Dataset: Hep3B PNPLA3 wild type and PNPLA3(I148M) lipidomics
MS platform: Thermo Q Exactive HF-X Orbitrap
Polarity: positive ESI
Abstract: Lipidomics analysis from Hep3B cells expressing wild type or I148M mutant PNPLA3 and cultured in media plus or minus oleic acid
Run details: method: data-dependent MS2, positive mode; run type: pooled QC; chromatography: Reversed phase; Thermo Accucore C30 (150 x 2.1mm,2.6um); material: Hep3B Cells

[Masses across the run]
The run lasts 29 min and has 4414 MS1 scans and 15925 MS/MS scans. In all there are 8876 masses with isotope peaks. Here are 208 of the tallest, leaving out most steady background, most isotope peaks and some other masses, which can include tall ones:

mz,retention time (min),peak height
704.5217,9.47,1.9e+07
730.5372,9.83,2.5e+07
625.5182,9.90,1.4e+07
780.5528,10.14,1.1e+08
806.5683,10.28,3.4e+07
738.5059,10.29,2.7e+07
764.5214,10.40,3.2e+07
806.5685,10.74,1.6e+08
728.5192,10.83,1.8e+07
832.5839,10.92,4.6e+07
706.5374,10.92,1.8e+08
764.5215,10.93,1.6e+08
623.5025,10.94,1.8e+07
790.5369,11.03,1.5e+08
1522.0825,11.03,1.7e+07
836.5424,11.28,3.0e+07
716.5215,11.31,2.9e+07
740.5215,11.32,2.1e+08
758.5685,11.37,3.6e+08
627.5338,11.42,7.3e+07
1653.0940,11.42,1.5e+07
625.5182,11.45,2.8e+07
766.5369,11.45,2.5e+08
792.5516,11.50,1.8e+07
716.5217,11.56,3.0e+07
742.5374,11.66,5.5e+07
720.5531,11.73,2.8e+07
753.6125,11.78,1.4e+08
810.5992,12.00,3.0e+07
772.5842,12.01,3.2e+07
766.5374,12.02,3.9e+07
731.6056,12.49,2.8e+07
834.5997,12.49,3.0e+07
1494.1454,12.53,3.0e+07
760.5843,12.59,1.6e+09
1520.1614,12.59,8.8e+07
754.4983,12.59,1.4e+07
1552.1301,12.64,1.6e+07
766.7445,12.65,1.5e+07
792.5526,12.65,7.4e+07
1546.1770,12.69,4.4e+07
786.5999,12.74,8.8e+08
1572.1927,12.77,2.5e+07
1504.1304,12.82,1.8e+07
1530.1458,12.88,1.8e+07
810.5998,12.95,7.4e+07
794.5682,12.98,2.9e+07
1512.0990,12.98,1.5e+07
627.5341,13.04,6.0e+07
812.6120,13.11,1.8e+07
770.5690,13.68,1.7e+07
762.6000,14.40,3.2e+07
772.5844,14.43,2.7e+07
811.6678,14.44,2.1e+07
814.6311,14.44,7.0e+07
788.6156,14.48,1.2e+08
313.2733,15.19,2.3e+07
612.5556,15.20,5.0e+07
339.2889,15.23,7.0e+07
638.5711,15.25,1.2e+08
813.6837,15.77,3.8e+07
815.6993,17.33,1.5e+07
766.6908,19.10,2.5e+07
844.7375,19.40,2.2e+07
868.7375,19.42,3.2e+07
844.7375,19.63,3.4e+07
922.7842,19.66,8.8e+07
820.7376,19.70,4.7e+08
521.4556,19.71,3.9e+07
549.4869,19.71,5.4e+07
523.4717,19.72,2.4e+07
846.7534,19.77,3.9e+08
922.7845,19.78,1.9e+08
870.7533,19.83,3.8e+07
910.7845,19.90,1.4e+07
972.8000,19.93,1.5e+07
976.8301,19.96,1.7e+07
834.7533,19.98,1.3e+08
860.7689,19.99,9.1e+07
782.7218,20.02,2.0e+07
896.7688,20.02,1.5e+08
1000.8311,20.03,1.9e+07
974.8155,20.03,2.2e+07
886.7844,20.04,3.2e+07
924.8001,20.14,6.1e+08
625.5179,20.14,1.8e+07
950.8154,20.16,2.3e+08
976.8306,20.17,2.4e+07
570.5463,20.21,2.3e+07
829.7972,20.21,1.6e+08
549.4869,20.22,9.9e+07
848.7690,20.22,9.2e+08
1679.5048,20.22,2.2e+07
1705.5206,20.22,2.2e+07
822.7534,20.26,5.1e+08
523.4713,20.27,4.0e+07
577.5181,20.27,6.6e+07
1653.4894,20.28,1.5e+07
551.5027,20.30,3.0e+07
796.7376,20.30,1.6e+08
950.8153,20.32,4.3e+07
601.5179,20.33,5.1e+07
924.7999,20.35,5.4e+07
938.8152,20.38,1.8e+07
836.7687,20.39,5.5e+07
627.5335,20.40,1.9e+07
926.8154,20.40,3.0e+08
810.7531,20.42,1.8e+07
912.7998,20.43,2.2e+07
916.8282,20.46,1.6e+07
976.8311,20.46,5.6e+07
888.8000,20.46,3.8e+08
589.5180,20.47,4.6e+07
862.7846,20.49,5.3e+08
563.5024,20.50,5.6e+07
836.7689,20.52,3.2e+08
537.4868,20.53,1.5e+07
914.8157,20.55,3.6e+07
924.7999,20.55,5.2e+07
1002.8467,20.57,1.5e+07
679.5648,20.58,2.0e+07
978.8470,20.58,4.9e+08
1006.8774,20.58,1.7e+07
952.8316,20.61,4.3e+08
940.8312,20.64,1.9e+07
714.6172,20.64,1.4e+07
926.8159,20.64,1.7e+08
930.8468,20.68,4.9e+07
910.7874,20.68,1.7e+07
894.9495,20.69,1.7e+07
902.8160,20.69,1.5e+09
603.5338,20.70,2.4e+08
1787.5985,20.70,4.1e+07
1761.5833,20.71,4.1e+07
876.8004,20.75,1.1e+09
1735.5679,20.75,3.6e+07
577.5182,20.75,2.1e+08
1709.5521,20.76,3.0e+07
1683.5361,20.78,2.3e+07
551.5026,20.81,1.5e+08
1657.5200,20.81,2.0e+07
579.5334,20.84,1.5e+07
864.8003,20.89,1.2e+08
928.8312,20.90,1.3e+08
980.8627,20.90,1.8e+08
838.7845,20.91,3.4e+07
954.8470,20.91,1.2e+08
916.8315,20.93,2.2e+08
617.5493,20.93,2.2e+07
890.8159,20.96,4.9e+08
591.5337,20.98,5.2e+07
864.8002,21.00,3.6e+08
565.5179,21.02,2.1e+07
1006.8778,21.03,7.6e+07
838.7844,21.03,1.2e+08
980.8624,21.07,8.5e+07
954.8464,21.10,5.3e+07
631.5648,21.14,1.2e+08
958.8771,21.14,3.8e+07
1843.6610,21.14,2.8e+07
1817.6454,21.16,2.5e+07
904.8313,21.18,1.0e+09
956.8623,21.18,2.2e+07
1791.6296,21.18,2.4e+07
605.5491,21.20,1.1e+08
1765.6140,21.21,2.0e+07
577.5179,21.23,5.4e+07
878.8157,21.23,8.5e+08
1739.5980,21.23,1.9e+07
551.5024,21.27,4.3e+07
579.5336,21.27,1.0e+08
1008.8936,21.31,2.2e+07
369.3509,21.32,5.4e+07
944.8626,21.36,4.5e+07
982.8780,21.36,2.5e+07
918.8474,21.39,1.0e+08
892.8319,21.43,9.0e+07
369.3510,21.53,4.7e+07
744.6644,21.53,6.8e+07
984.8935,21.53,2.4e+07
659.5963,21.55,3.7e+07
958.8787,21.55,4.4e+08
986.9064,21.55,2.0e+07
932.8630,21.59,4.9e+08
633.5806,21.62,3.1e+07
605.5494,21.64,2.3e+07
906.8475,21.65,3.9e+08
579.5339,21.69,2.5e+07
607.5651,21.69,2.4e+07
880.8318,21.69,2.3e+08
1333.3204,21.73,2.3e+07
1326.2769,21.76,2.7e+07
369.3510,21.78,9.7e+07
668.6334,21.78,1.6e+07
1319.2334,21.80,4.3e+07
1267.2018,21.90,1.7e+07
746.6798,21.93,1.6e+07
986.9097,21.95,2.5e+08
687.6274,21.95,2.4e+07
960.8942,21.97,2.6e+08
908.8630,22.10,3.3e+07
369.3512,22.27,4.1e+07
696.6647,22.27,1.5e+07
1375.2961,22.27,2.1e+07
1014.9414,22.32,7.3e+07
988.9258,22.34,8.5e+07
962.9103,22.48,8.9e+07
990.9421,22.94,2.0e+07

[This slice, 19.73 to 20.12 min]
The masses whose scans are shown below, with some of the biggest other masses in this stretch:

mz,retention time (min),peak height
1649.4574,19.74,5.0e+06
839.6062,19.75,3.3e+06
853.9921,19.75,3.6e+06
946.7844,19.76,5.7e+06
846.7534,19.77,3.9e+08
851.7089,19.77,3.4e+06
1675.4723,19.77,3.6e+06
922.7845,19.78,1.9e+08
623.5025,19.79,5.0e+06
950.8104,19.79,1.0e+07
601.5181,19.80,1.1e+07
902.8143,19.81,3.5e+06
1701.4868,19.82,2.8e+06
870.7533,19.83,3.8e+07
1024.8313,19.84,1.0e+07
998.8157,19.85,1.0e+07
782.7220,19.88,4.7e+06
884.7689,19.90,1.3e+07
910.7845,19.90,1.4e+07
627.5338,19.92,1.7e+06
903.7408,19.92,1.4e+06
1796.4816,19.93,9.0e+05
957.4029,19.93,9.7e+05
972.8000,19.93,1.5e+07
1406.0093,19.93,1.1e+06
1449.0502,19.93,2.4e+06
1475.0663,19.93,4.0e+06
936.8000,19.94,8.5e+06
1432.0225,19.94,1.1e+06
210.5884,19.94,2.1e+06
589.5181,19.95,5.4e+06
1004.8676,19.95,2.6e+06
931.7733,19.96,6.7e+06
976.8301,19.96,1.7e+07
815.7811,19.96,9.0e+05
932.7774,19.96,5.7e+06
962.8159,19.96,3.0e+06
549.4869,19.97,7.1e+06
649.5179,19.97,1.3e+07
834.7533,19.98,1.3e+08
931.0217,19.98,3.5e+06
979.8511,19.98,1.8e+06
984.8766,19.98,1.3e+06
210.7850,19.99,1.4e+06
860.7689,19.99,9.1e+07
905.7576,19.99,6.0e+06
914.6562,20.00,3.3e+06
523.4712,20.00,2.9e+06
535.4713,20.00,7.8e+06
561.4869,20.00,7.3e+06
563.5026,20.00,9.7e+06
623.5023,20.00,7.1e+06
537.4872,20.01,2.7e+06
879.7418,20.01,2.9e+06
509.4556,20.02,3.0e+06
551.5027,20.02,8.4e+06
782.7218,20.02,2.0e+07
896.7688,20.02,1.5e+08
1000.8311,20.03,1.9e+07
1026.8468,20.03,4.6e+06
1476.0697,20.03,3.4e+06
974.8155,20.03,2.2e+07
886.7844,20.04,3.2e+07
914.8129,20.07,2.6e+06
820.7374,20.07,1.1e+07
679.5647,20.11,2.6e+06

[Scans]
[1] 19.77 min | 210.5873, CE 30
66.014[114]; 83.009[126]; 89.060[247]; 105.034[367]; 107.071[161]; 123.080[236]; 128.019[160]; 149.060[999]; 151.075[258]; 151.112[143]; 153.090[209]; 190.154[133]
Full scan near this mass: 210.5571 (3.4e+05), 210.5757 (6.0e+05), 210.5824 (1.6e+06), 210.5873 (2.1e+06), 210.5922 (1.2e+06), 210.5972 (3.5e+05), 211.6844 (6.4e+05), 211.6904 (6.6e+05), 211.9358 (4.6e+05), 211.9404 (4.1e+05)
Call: No confident formula. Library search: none. The spectrum may be mixed.

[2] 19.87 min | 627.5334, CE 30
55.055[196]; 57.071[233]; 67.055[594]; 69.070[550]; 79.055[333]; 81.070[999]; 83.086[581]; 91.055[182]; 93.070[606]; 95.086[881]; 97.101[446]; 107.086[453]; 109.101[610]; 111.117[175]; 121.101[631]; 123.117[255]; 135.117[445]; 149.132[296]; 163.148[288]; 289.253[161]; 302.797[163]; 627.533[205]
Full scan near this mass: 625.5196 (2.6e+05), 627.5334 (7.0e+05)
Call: C41H71O4+; most likely C41H72O5 as [M+H-H2O]+. No structure assigned. (p = 0.86). Class: Glycerolipids.
Fragment ions:
  55.055 C4H7+
  57.071 C4H9+
  67.055 C5H7+
  69.070 C5H9+
  79.055 C6H7+
  81.070 C6H9+
  83.086 C6H11+
  91.055 C7H7+
  93.070 C7H9+
  95.086 C7H11+
  97.101 C7H13+
  107.086 C8H11+
  109.101 C8H13+
  111.117 C8H15+
  121.101 C9H13+
  123.117 C9H15+
  135.117 C10H15+
  149.132 C11H17+
  163.148 C12H19+
  289.253 C20H33O+
  627.533 C41H71O4+ (precursor)

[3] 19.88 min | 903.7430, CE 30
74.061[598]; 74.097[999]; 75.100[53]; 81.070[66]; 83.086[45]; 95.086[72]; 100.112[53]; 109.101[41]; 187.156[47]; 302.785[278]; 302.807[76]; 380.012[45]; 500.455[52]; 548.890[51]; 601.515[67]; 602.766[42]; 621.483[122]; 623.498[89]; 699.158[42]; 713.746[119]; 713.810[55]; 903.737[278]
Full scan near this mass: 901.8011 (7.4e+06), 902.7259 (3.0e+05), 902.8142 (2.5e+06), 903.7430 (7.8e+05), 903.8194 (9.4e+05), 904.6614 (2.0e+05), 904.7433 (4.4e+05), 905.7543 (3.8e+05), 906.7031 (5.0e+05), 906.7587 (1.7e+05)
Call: Ion formula probably C57H100NaO6+. This ion alone may not settle the call. Some main peaks are unassigned, so the spectrum may be mixed. The spectrum may be mixed.

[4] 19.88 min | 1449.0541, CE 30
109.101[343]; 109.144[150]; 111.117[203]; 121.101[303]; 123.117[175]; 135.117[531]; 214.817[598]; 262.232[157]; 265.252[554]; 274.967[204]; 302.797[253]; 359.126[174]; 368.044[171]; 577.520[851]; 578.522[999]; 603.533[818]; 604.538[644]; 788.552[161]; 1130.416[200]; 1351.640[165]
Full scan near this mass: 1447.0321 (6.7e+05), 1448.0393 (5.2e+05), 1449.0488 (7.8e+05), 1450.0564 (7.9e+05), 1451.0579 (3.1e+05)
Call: Ion formula probably C79H152NO17P2+. This ion alone may not settle the call. Some main peaks are unassigned, so the spectrum may be mixed.

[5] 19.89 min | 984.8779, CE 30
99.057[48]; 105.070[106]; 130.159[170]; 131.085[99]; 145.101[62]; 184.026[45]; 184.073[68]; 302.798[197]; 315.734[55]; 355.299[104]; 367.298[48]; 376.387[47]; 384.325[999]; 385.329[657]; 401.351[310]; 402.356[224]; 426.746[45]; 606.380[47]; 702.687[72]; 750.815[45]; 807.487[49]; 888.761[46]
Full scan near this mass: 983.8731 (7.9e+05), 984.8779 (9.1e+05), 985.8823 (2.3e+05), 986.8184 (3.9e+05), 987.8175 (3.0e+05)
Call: No confident formula. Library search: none.

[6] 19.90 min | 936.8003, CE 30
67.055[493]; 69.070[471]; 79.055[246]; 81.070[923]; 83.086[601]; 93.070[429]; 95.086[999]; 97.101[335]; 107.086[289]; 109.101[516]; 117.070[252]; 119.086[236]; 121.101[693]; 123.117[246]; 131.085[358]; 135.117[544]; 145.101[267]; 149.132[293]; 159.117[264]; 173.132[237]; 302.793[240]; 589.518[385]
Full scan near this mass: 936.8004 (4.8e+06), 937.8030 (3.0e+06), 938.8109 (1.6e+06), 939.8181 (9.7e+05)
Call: Ion formula probably C60H106NO6+.
Fragment ions:
  67.055 C5H7+
  69.070 C5H9+
  79.055 C6H7+
  81.070 C6H9+
  83.086 C6H11+
  93.070 C7H9+
  95.086 C7H11+
  97.101 C7H13+
  107.086 C8H11+
  109.101 C8H13+
  117.070 C9H9+
  119.086 C9H11+
  121.101 C9H13+
  123.117 C9H15+
  131.085 C10H11+
  135.117 C10H15+
  145.101 C11H13+
  149.132 C11H17+
  159.117 C12H15+
  173.132 C13H17+

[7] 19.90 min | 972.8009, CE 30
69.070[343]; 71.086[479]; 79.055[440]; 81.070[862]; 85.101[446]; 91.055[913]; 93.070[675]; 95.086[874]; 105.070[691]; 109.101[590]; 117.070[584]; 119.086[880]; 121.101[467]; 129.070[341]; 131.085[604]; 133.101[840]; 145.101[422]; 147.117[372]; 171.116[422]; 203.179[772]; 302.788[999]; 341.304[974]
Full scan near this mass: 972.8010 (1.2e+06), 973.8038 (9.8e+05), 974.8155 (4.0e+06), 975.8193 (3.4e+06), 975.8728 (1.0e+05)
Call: Ion formula C63H106NO6+; adduct and structure open. (p = 0.99). Class: Glycerolipids.
Fragment ions:
  69.070 C5H9+
  71.086 C5H11+
  79.055 C6H7+
  81.070 C6H9+
  85.101 C6H13+
  91.055 C7H7+
  93.070 C7H9+
  95.086 C7H11+
  105.070 C8H9+
  109.101 C8H13+
  117.070 C9H9+
  119.086 C9H11+
  121.101 C9H13+
  129.070 C10H9+
  131.085 C10H11+
  133.101 C10H13+
  145.101 C11H13+
  147.117 C11H15+
  171.116 C13H15+
  203.179 C15H23+

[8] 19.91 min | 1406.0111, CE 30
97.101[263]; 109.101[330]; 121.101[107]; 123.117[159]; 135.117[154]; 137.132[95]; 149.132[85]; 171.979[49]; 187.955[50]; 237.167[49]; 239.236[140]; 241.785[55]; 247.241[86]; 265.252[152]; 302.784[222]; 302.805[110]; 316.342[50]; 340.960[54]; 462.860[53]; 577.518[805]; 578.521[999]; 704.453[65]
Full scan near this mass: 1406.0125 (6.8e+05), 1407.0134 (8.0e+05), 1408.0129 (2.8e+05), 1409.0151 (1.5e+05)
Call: No confident formula. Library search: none.

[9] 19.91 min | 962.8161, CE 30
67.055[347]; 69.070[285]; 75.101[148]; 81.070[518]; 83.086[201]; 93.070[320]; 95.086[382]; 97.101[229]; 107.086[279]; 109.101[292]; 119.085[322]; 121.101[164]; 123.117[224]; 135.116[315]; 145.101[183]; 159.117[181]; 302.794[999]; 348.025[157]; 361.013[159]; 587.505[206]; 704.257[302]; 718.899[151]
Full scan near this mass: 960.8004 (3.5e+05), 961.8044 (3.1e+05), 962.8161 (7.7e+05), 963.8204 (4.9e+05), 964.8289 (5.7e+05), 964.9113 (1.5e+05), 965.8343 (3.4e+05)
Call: Ion formula probably C62H108NO6+. (p = 0.74).
Fragment ions:
  67.055 C5H7+
  69.070 C5H9+
  81.070 C6H9+
  83.086 C6H11+
  93.070 C7H9+
  95.086 C7H11+
  97.101 C7H13+
  107.086 C8H11+
  109.101 C8H13+
  119.085 C9H11+
  121.101 C9H13+
  123.117 C9H15+
  135.116 C10H15+
  145.101 C11H13+
  159.117 C12H15+
  587.505 C38H67O4+

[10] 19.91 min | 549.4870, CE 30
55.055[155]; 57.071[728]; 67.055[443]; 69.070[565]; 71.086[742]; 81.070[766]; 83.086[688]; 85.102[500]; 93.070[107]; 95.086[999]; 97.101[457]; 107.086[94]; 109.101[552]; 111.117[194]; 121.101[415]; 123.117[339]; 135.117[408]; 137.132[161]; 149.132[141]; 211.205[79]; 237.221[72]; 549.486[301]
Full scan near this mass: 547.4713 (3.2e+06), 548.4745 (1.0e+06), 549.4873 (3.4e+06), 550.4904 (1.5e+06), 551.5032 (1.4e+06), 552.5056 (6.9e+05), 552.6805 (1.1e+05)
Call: Ion formula C35H65O4+; adduct and structure open. (p = 1.00). Class: Glycerolipids.
Fragment ions:
  55.055 C4H7+
  57.071 C4H9+
  67.055 C5H7+
  69.070 C5H9+
  71.086 C5H11+
  81.070 C6H9+
  83.086 C6H11+
  85.102 C6H13+
  93.070 C7H9+
  95.086 C7H11+
  97.101 C7H13+
  107.086 C8H11+
  109.101 C8H13+
  111.117 C8H15+
  121.101 C9H13+
  123.117 C9H15+
  135.117 C10H15+
  137.132 C10H17+
  149.132 C11H17+
  237.221 C16H29O+
  549.486 C35H65O4+ (precursor)

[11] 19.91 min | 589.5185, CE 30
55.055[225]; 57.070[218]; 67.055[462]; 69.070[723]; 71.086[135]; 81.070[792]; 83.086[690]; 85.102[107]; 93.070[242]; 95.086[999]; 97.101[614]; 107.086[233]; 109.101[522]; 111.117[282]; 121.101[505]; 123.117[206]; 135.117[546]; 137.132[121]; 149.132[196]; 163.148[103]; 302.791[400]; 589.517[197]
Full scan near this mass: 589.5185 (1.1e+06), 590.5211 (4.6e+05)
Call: Ion formula C38H69O4+; adduct and structure open. (p = 0.99). Class: Glycerolipids.
Fragment ions:
  55.055 C4H7+
  57.070 C4H9+
  67.055 C5H7+
  69.070 C5H9+
  71.086 C5H11+
  81.070 C6H9+
  83.086 C6H11+
  85.102 C6H13+
  93.070 C7H9+
  95.086 C7H11+
  97.101 C7H13+
  107.086 C8H11+
  109.101 C8H13+
  111.117 C8H15+
  121.101 C9H13+
  123.117 C9H15+
  135.117 C10H15+
  137.132 C10H17+
  149.132 C11H17+
  163.148 C12H19+
  589.517 C38H69O4+ (precursor)

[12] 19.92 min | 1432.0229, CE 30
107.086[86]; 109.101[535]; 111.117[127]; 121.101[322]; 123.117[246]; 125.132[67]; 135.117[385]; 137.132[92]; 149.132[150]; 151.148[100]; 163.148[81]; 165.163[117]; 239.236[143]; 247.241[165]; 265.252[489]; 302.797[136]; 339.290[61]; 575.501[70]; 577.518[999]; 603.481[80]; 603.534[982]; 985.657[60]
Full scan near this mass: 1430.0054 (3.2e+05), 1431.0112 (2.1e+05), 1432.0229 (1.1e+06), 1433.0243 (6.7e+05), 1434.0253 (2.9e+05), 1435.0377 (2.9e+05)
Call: Ion formula C79H149O17P2+; adduct and structure open.

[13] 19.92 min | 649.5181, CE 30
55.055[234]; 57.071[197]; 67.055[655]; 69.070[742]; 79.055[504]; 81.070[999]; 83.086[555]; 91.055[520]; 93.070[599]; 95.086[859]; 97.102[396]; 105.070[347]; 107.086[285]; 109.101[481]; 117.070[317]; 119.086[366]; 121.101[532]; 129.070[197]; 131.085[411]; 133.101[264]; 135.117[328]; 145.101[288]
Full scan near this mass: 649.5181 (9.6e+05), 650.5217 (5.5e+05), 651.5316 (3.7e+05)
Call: C43H69O4+; most likely C43H70O5 as [M+H-H2O]+. No structure assigned. (p = 0.88). Class: Glycerolipids.
Fragment ions:
  55.055 C4H7+
  57.071 C4H9+
  67.055 C5H7+
  69.070 C5H9+
  79.055 C6H7+
  81.070 C6H9+
  83.086 C6H11+
  91.055 C7H7+
  93.070 C7H9+
  95.086 C7H11+
  97.102 C7H13+
  105.070 C8H9+
  107.086 C8H11+
  109.101 C8H13+
  117.070 C9H9+
  119.086 C9H11+
  121.101 C9H13+
  129.070 C10H9+
  131.085 C10H11+
  133.101 C10H13+
  135.117 C10H15+
  145.101 C11H13+

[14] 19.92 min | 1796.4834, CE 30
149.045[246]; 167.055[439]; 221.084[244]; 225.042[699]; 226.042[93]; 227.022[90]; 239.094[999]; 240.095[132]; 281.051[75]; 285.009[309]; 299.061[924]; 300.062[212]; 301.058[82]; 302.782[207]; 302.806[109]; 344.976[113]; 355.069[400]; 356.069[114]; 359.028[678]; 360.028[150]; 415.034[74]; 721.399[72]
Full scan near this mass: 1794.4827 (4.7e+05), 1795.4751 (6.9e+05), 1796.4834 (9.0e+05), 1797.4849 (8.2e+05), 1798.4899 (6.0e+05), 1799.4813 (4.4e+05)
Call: Likely siloxane background ion. (p = 0.95)

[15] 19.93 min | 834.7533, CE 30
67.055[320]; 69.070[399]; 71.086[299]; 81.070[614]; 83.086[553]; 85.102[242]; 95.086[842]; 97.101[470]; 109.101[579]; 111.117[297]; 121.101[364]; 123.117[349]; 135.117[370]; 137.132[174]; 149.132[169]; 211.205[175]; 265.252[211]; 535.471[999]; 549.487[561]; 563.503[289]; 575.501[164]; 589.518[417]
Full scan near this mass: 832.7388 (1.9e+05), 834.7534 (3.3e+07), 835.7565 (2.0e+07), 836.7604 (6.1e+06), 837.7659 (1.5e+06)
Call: Level 3: TG 49:2 | C52H96O6 | [M+NH4]+.
Fragment ions:
  67.055 C5H7+
  69.070 C5H9+
  71.086 C5H11+
  81.070 C6H9+
  83.086 C6H11+
  85.102 C6H13+
  95.086 C7H11+
  97.101 C7H13+
  109.101 C8H13+
  111.117 C8H15+
  121.101 C9H13+
  123.117 C9H15+
  135.117 C10H15+
  137.132 C10H17+
  149.132 C11H17+
  211.205 C14H27O+
  563.503 C36H67O4+

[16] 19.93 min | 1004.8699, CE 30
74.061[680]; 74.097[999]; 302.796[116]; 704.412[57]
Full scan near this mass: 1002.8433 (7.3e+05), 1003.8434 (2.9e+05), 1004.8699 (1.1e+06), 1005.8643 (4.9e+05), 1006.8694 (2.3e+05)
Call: No confident formula. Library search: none.

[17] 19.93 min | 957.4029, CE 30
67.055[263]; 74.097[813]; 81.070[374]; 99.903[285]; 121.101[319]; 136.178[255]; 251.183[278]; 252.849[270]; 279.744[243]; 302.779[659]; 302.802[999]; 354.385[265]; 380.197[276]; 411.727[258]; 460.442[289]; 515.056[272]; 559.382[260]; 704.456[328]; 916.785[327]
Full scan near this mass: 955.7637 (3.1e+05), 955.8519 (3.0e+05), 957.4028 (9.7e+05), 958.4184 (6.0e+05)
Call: No confident formula. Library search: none.

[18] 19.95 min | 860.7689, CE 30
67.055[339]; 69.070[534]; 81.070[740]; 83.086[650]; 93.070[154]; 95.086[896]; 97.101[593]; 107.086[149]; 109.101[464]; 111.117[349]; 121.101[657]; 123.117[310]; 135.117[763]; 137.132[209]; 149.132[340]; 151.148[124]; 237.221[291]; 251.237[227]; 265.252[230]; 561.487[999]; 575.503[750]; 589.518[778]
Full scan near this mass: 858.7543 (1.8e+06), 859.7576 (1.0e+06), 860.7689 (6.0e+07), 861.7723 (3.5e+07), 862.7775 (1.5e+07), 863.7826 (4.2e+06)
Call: Lipid: TG 51:3 (C54H98O6, [M+NH4]+).
Fragment ions:
  67.055 C5H7+
  69.070 C5H9+
  81.070 C6H9+
  83.086 C6H11+
  93.070 C7H9+
  95.086 C7H11+
  97.101 C7H13+
  107.086 C8H11+
  109.101 C8H13+
  111.117 C8H15+
  121.101 C9H13+
  123.117 C9H15+
  135.117 C10H15+
  137.132 C10H17+
  149.132 C11H17+
  151.148 C11H19+
  251.237 C17H31O+

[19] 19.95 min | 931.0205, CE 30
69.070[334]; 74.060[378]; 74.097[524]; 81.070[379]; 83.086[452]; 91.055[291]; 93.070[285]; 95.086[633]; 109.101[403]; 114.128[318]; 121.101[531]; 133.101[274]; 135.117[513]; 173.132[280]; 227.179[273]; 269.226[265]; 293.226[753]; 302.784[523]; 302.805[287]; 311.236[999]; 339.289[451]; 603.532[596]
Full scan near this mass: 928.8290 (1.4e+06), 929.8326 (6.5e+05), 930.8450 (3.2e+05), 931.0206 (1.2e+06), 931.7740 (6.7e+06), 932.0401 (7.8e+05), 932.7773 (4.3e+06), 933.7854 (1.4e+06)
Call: No confident formula. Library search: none.

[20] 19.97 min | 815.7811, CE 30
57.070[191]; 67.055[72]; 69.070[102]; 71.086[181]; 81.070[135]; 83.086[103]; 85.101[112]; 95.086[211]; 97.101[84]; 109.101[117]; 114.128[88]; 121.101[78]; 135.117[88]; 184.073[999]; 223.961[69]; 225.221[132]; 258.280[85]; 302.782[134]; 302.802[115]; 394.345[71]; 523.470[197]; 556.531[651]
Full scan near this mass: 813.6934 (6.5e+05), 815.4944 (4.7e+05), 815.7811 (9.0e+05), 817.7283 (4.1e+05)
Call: No confident formula. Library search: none.

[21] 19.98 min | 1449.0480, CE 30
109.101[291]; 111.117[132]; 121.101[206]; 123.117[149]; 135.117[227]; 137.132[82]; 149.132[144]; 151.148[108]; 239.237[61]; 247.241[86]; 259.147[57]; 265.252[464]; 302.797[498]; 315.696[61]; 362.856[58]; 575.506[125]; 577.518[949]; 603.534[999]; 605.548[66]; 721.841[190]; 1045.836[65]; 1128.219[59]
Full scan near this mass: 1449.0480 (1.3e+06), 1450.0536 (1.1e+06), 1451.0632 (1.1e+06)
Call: Ion formula C79H152NO17P2+; adduct and structure open. Some main peaks are unassigned, so the spectrum may be mixed.

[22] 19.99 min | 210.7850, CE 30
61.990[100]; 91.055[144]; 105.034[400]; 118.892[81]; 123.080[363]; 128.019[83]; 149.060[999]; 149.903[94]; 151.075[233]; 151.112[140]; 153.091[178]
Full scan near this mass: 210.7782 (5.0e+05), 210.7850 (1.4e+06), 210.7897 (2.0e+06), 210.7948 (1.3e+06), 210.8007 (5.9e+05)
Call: No confident formula. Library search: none. The spectrum may be mixed.

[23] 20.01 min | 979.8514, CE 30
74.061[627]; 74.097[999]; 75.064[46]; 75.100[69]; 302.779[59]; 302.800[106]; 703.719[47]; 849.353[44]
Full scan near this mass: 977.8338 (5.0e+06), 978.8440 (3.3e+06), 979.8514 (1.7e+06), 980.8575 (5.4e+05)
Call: Ion formula probably C63H112NO6+. What was isolated is the M+1 isotope of that ion. (p = 0.77)

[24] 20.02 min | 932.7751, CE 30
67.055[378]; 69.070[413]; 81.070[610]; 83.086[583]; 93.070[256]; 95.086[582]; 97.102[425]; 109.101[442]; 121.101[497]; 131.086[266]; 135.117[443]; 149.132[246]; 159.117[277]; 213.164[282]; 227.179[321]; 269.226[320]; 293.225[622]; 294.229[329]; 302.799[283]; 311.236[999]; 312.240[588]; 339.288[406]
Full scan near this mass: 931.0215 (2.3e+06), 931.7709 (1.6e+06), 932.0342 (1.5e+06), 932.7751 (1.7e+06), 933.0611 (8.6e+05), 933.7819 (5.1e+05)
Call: No confident formula. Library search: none.

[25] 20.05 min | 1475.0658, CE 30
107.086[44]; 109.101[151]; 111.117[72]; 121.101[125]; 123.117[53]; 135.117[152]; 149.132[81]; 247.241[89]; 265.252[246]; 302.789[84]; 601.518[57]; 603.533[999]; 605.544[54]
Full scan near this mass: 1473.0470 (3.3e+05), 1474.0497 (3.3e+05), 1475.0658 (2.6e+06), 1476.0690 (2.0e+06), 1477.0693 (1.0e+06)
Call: Ion formula C81H154NO17P2+; adduct and structure open. Some main peaks are unassigned, so the spectrum may be mixed.

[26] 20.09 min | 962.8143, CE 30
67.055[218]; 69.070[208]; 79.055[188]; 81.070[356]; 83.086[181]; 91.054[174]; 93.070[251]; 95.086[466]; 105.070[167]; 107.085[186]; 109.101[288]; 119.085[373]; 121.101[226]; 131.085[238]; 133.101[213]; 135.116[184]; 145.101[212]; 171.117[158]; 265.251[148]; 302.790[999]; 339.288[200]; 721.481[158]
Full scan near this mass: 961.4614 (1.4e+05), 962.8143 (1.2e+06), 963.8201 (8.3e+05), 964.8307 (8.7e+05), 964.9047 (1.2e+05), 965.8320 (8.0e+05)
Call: Ion formula probably C62H108NO6+. A better scan would help confirm this. (p = 0.73).
Fragment ions:
  67.055 C5H7+
  69.070 C5H9+
  79.055 C6H7+
  81.070 C6H9+
  83.086 C6H11+
  91.054 C7H7+
  93.070 C7H9+
  95.086 C7H11+
  105.070 C8H9+
  107.085 C8H11+
  109.101 C8H13+
  119.085 C9H11+
  121.101 C9H13+
  131.085 C10H11+
  133.101 C10H13+
  135.116 C10H15+
  145.101 C11H13+
  171.117 C13H15+

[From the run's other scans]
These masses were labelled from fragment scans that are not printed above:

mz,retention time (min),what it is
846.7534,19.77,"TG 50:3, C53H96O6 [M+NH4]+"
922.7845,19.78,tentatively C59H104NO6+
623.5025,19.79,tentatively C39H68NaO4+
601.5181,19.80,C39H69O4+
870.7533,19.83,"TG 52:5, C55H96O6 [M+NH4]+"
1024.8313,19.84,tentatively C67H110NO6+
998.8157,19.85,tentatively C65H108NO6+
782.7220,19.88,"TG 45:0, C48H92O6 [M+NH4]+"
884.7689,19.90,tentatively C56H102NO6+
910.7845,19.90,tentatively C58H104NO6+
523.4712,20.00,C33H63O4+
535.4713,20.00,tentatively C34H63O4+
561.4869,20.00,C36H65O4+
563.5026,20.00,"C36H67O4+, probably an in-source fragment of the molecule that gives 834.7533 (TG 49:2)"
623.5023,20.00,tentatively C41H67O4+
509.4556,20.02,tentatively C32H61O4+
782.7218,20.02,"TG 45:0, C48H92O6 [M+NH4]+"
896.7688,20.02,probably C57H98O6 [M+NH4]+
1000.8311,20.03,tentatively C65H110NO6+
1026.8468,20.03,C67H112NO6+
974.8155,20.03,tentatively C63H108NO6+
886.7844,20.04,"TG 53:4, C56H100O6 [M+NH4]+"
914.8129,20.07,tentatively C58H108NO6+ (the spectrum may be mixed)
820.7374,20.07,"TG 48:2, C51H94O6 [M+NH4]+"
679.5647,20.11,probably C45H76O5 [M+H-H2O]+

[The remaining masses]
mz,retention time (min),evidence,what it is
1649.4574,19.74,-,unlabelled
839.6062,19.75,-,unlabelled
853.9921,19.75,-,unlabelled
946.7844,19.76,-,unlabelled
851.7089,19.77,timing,probably [M+Na]+ of the molecule that gives 846.7534 (TG 50:3)
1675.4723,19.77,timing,probably [2M+NH4]+ of the molecule that gives 846.7534 (TG 50:3)
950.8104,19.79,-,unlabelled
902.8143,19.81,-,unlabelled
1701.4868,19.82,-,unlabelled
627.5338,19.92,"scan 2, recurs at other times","probably C41H72O5 [M+H-H2O]+ (perhaps background, or a peak's tail)"
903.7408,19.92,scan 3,tentatively C57H100NaO6+ (the spectrum may be mixed)
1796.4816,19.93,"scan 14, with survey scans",probably an isotope peak of 1794.4839
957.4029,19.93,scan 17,unlabelled
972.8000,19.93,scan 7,C63H106NO6+
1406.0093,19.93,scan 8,unlabelled
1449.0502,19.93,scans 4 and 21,tentatively C79H152NO17P2+ (the spectrum may be mixed)
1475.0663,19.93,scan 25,probably C81H154NO17P2+ (the spectrum may be mixed)
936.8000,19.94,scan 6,tentatively C60H106NO6+
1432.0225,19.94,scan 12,probably C79H149O17P2+
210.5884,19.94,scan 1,unlabelled
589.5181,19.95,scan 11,C38H69O4+
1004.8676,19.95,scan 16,unlabelled
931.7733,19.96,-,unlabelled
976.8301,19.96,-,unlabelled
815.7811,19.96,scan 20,unlabelled
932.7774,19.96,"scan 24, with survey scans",probably an isotope peak of 931.7733
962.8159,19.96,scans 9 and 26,tentatively C62H108NO6+
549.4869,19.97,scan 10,C35H65O4+
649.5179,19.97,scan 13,probably C43H70O5 [M+H-H2O]+
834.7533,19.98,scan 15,"TG 49:2, C52H96O6 [M+NH4]+"
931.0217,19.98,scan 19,unlabelled
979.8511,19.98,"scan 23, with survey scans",probably an isotope peak of 976.8301
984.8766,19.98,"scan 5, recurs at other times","unlabelled (perhaps background, or a peak's tail)"
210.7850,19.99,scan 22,unlabelled
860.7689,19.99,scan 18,"TG 51:3, C54H98O6 [M+NH4]+"
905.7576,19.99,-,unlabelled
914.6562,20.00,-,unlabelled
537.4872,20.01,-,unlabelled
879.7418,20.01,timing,probably [M+H]+ of the molecule that gives 896.7688 (C57H98O6)
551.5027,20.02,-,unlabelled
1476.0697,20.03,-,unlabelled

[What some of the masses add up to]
- At 19.77 min, 3 masses probably come from one molecule, TG 50:3 (C53H96O6): 846.7534 [M+NH4]+, 851.7089 [M+Na]+ and 1675.4723 [2M+NH4]+.
- At 19.98 min, 2 masses probably come from one molecule, TG 49:2 (C52H96O6): 834.7533 [M+NH4]+ and 563.5026 fragment.
- At 20.02 min, 2 masses probably come from one molecule, C57H98O6: 896.7688 [M+NH4]+ and 879.7418 [M+H]+.